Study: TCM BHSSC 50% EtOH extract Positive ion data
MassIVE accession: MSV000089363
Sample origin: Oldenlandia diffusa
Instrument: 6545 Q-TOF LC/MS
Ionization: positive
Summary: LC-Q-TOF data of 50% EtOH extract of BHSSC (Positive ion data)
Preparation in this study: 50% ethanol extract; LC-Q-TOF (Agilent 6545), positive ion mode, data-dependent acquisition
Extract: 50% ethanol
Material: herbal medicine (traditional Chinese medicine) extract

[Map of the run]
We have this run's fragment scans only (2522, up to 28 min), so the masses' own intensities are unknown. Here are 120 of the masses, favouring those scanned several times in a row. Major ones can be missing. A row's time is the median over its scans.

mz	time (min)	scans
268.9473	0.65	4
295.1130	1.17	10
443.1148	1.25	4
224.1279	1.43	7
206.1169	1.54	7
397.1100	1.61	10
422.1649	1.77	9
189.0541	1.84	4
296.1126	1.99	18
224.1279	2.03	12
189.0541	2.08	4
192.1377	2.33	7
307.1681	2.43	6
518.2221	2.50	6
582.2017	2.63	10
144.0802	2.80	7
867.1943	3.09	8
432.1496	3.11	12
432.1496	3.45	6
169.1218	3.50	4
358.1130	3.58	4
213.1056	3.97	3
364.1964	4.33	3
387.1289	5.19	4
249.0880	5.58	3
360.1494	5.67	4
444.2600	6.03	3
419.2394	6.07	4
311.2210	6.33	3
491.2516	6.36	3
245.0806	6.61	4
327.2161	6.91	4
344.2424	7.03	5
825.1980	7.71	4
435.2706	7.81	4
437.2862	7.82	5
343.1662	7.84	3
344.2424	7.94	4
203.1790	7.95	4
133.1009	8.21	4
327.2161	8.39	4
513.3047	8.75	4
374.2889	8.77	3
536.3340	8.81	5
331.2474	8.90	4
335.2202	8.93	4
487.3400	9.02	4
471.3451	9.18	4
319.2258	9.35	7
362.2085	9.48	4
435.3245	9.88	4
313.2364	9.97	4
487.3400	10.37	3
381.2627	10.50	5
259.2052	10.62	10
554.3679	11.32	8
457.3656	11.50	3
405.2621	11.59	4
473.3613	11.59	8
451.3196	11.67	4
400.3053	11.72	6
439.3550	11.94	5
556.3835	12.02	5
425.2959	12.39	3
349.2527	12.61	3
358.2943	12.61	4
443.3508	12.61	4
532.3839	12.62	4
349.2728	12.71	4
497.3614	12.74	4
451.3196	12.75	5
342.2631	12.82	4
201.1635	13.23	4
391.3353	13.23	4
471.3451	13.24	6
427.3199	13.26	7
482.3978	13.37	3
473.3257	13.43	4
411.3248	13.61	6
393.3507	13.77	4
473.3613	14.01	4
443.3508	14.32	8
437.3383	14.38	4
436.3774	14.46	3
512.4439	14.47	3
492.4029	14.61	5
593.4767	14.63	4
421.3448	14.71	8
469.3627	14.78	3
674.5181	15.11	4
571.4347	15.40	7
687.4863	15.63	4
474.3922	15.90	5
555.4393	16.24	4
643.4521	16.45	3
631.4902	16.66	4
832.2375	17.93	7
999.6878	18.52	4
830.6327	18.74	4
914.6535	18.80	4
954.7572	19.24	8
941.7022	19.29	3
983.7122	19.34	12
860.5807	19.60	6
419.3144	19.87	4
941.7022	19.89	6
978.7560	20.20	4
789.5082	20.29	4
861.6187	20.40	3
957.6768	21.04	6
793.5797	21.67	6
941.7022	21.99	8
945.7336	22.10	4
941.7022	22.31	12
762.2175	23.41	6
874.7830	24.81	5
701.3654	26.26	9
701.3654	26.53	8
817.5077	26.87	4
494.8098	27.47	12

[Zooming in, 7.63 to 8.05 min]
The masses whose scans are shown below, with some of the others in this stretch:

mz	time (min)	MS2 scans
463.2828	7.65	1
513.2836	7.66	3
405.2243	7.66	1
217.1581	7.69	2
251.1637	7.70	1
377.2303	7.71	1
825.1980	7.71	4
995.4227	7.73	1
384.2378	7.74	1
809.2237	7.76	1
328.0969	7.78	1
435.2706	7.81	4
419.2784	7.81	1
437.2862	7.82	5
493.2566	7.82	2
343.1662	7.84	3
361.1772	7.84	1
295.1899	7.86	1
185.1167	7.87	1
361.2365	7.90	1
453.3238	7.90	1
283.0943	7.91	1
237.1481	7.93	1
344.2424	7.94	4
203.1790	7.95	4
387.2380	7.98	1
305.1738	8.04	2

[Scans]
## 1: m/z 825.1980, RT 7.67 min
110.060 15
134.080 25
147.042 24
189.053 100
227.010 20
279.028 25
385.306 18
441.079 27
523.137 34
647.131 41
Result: Low-mass fragments fit 134.080 C5H12NO3+.

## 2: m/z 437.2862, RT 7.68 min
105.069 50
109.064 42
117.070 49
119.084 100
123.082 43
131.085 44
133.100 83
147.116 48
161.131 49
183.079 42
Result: Low-mass fragments fit 131.085 C10H11+, 117.070 C9H9+, 105.069 C8H9+.

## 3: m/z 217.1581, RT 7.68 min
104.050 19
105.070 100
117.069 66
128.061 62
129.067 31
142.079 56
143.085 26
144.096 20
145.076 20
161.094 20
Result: Ion formula C15H21O+; adduct and structure open. Confidence 0.98.
Fragment ions:
  m/z 105.070 C8H9+
  m/z 117.069 C9H9+
  m/z 161.094 C11H13O+ loss of C4H8

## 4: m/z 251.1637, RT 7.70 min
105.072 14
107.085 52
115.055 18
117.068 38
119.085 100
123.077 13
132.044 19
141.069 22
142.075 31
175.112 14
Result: Likely formula C15H22O3 ([M+H]+, ion C15H23O3+). Confidence 0.71.
Fragment ions:
  m/z 107.085 C8H11+
  m/z 117.068 C9H9+
  m/z 119.085 C9H11+
  m/z 175.112 C12H15O+ loss of C3H8O2
Structure candidates for C15H22O3 [M+H]+, most likely first:
  CC(C)=C1CC2OC2(C)CCC2OC2(C)CC1=O: 0.10
  none of these: 0.90

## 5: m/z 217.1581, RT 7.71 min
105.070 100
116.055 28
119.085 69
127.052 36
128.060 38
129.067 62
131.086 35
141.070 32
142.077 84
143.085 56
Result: Ion formula C15H21O+; adduct and structure open. This scan alone may not settle the call. Confidence 0.96.
Fragment ions:
  m/z 105.070 C8H9+
  m/z 119.085 C9H11+ loss of C6H10O
  m/z 131.086 C10H11+ loss of C5H10O
  m/z 143.085 C11H11+ loss of C4H10O

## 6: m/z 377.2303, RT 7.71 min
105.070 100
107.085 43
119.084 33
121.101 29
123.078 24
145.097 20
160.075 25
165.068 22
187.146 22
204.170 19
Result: Ion formula probably C22H33O5+. Confidence 0.60.
Fragment ions:
  m/z 105.070 C8H9+
  m/z 107.085 C8H11+
  m/z 119.084 C9H11+
  m/z 165.068 C13H9+
  m/z 187.146 C14H19+

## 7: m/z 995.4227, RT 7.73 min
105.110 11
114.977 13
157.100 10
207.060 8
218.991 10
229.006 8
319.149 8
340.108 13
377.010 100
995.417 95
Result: [M+K]+ of C47H72O20; a weak lead is Betavulgaroside III, CC1(C)CCC2(C(=O)OC3OC(CO)C(O)C(O)C3O)CCC3(C)C(=CCC4C5(C)CCC(OC6OC(C(=O)O)C(O)C(OC(OCC(=O)O)C(O)C(=O)O)C6O)C(C)(C)C5CCC43C)C2C1 or something close to it. This ion alone may not settle the call. Confidence 0.69.
Fragment ions:
  m/z 157.100 C12H13+
  m/z 995.417 C47H72KO20+ precursor

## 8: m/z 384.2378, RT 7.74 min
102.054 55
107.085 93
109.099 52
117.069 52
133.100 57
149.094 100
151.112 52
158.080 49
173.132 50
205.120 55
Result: Ion formula probably C20H34NO6+. Confidence 0.57.
Fragment ions:
  m/z 107.085 C8H11+
  m/z 117.069 C9H9+
  m/z 151.112 C10H15O+
  m/z 158.080 C7H12NO3+
  m/z 173.132 C13H17+

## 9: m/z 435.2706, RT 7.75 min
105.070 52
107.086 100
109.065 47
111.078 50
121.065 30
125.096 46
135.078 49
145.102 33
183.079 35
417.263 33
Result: Low-mass fragments fit 145.102 C11H13+, 107.086 C8H11+, 105.070 C8H9+.

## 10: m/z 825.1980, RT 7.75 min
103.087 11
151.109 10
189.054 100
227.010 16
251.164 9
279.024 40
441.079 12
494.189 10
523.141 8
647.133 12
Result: Low-mass fragments fit 103.087 C4H11N2O+.

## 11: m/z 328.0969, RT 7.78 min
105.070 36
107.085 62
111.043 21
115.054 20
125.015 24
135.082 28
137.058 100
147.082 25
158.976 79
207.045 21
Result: Low-mass fragments fit 115.054 C9H7+, 107.085 C8H11+, 105.070 C8H9+.

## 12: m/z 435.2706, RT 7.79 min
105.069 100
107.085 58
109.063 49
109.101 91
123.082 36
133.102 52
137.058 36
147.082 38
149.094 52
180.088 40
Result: Low-mass fragments fit 109.101 C8H13+, 107.085 C8H11+.

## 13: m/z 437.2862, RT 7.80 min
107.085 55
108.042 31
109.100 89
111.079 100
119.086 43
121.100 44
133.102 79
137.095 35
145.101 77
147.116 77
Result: Ion formula probably C25H41O6+. This ion alone may not settle the call. Confidence 0.50.
Fragment ions:
  m/z 107.085 C8H11+
  m/z 109.100 C8H13+
  m/z 111.079 C7H11O+
  m/z 119.086 C9H11+
  m/z 137.095 C9H13O+
  m/z 145.101 C11H13+
  m/z 147.116 C11H15+

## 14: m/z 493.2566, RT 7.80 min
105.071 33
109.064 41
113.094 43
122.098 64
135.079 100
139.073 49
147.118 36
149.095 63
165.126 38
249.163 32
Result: Not annotated.

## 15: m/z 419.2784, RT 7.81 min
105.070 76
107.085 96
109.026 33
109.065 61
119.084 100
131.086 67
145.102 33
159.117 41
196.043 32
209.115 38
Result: Ion formula probably C25H39O5+. Confidence 0.81.
Fragment ions:
  m/z 105.070 C8H9+
  m/z 107.085 C8H11+
  m/z 109.065 C7H9O+
  m/z 119.084 C9H11+
  m/z 131.086 C10H11+
  m/z 145.102 C11H13+
  m/z 159.117 C12H15+
  m/z 209.115 C12H17O3+

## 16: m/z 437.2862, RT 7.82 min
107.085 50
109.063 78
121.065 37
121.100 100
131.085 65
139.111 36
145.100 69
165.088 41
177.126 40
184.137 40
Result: Low-mass fragments fit 131.085 C10H11+, 107.085 C8H11+.

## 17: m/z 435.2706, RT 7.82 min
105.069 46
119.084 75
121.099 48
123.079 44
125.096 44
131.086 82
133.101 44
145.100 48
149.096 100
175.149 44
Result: Low-mass fragments fit 149.096 C10H13O+, 131.086 C10H11+, 105.069 C8H9+.

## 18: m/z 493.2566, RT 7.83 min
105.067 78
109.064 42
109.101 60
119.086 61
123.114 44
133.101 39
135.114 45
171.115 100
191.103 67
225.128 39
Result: Low-mass fragments fit 119.086 C9H11+, 109.101 C8H13+.

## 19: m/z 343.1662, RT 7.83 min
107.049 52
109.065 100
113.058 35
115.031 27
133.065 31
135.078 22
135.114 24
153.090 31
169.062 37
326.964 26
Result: No annotation.

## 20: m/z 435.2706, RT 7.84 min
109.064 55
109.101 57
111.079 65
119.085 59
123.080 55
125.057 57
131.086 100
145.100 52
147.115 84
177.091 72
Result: Low-mass fragments fit 145.100 C11H13+, 131.086 C10H11+, 119.085 C9H11+, 109.101 C8H13+.

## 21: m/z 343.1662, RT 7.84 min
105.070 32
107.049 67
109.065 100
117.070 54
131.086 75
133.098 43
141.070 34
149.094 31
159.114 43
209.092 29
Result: Low-mass fragments fit 141.070 C11H9+, 131.086 C10H11+, 117.070 C9H9+, 109.065 C7H9O+, 105.070 C8H9+.

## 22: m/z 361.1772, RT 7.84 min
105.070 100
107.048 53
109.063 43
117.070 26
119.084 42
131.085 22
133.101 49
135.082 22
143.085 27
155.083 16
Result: Low-mass fragments fit 143.085 C11H11+, 131.085 C10H11+, 117.070 C9H9+, 105.070 C8H9+.

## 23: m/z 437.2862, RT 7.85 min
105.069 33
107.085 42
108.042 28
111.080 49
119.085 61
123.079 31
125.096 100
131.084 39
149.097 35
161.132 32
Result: Low-mass fragments fit 149.097 C10H13O+, 107.085 C8H11+, 105.069 C8H9+.

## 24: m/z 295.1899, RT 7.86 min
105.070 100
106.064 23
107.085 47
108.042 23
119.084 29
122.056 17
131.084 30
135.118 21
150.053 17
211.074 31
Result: Ion formula probably C17H27O4+. Confidence 0.72.
Fragment ions:
  m/z 105.070 C8H9+
  m/z 107.085 C8H11+
  m/z 119.084 C9H11+

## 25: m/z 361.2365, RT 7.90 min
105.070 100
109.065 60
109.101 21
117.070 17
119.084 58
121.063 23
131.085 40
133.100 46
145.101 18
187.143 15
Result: Likely formula C22H32O4 ([M+H]+, ion C22H33O4+). Confidence 0.83.
Fragment ions:
  m/z 105.070 C8H9+
  m/z 109.065 C7H9O+
  m/z 109.101 C8H13+
  m/z 117.070 C9H9+
  m/z 119.084 C9H11+
  m/z 131.085 C10H11+
  m/z 145.101 C11H13+

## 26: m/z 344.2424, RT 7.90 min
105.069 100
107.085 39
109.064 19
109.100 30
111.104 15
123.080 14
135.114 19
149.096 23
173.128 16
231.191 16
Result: Ion formula probably C18H34NO5+. Confidence 0.69.
Fragment ions:
  m/z 105.069 C8H9+
  m/z 107.085 C8H11+
  m/z 109.064 C7H9O+
  m/z 109.100 C8H13+
  m/z 123.080 C8H11O+
  m/z 149.096 C10H13O+

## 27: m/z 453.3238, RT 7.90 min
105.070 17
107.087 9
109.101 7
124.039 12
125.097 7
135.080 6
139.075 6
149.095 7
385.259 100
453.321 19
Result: Losses from the precursor: C5H8 to 385.259. Low-mass fragments fit 125.097 C8H13O+, 109.101 C8H13+, 105.070 C8H9+.

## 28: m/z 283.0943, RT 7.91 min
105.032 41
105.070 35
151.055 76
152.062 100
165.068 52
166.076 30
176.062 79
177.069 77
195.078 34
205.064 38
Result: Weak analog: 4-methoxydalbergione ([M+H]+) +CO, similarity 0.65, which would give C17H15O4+. Tentative formulas, best first: C15H16NaO4+, score 0.21. Low-mass fragments fit 105.070 C8H9+.

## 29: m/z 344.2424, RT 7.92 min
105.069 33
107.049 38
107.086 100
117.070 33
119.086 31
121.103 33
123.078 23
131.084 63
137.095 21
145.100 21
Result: Ion formula probably C18H34NO5+. This scan alone may not settle the call. Confidence 0.80.
Fragment ions:
  m/z 105.069 C8H9+
  m/z 107.049 C7H7O+
  m/z 107.086 C8H11+
  m/z 117.070 C9H9+
  m/z 119.086 C9H11+
  m/z 131.084 C10H11+
  m/z 137.095 C9H13O+
  m/z 145.100 C11H13+

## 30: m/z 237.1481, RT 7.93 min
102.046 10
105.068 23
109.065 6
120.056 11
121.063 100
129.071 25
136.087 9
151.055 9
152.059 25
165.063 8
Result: Ion formula probably C14H21O3+. Confidence 0.84.
Fragment ions:
  m/z 109.065 C7H9O+
  m/z 121.063 C8H9O+
  m/z 129.071 C10H9+

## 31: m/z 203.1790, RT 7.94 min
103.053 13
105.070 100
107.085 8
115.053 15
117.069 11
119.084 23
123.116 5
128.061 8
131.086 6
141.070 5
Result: Ion formula C15H23+; adduct and structure open. Confidence 0.96.
Fragment ions:
  m/z 103.053 C8H7+
  m/z 105.070 C8H9+ loss of C7H14
  m/z 107.085 C8H11+ loss of C7H12
  m/z 117.069 C9H9+ loss of C6H14
  m/z 119.084 C9H11+ loss of C6H12
  m/z 123.116 C9H15+ loss of C6H8
  m/z 131.086 C10H11+ loss of C5H12

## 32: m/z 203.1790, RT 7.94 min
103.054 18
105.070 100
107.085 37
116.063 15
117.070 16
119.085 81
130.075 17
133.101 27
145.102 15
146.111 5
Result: Ion formula C15H23+; adduct and structure open. Confidence 1.00.
Fragment ions:
  m/z 103.054 C8H7+
  m/z 105.070 C8H9+ loss of C7H14
  m/z 107.085 C8H11+ loss of C7H12
  m/z 117.070 C9H9+ loss of C6H14
  m/z 119.085 C9H11+ loss of C6H12

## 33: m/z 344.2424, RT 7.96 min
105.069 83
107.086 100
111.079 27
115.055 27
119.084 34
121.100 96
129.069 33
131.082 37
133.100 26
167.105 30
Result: Ion formula probably C18H34NO5+. Confidence 0.81.
Fragment ions:
  m/z 105.069 C8H9+
  m/z 107.086 C8H11+
  m/z 111.079 C7H11O+
  m/z 119.084 C9H11+
  m/z 129.069 C10H9+
  m/z 167.105 C10H15O2+

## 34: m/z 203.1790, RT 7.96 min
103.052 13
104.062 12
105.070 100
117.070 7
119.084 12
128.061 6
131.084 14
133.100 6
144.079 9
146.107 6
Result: Tentatively 2,6-di-tert-butyl-4-methylphenol, Cc1cc(C(C)(C)C)c(O)c(C(C)(C)C)c1 (C15H24O, [M+H-H2O]+). Confidence 0.57.
Fragment ions:
  m/z 103.052 C8H7+
  m/z 105.070 C8H9+ loss of C7H14
  m/z 117.070 C9H9+ loss of C6H14
  m/z 119.084 C9H11+ loss of C6H12
  m/z 131.084 C10H11+ loss of C5H12
Structure candidates for C15H24O [M+H-H2O]+, most likely first:
  2,6-di-tert-butyl-4-methylphenol, Cc1cc(C(C)(C)C)c(O)c(C(C)(C)C)c1: 0.57
  none of these: 0.43

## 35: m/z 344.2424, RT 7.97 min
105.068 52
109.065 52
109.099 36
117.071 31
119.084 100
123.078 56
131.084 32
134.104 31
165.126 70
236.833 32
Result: Ion formula probably C18H34NO5+. Confidence 0.58.
Fragment ions:
  m/z 105.068 C8H9+
  m/z 109.065 C7H9O+
  m/z 119.084 C9H11+
  m/z 131.084 C10H11+
  m/z 165.126 C11H17O+

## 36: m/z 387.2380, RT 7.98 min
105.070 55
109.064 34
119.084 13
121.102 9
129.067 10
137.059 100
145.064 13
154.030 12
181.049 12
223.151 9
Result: Ion formula probably C20H35O7+. This ion alone may not settle the call. Confidence 0.72.
Fragment ions:
  m/z 105.070 C8H9+
  m/z 109.064 C7H9O+
  m/z 119.084 C9H11+
  m/z 137.059 C8H9O2+
  m/z 145.064 C10H9O+
  m/z 181.049 C9H9O4+

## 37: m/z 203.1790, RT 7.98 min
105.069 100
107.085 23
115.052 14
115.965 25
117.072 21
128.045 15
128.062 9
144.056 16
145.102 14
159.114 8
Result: Ion formula C15H23+; adduct and structure open. Confidence 0.95.
Fragment ions:
  m/z 105.069 C8H9+ loss of C7H14
  m/z 107.085 C8H11+ loss of C7H12
  m/z 145.102 C11H13+ loss of C4H10

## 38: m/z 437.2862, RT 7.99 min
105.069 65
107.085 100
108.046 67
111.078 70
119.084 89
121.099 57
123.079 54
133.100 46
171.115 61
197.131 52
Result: Unknown.

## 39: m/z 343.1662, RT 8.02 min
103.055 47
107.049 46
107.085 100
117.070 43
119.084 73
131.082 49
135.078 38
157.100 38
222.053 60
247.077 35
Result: Low-mass fragments fit 117.070 C9H9+, 107.085 C8H11+, 103.055 C8H7+.

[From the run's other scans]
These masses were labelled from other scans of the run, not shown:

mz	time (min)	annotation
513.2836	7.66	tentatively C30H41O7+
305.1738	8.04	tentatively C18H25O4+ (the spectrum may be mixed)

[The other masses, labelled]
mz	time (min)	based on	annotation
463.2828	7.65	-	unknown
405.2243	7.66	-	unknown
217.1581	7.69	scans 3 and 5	C15H21O+
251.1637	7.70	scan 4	probably C15H22O3 [M+H]+
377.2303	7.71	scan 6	tentatively C22H33O5+
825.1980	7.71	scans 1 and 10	unknown
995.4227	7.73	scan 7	tentatively Betavulgaroside III or an isomer, C47H72O20 [M+K]+
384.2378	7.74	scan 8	tentatively C20H34NO6+
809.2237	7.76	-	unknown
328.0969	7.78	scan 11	unknown
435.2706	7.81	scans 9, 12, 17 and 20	unknown
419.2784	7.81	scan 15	tentatively C25H39O5+
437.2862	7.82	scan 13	tentatively C25H41O6+
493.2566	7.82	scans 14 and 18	unknown
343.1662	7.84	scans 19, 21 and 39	unknown
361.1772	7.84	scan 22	unknown
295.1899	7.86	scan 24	tentatively C17H27O4+
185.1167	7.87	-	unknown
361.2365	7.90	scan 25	probably C22H32O4 [M+H]+
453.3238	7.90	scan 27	unknown
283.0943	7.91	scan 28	unknown
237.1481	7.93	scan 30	tentatively C14H21O3+
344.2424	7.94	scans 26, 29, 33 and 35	tentatively C18H34NO5+
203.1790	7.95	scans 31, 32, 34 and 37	tentatively 2,6-di-tert-butyl-4-methylphenol, C15H24O [M+H-H2O]+, usually a lab contaminant
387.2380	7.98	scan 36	tentatively C20H35O7+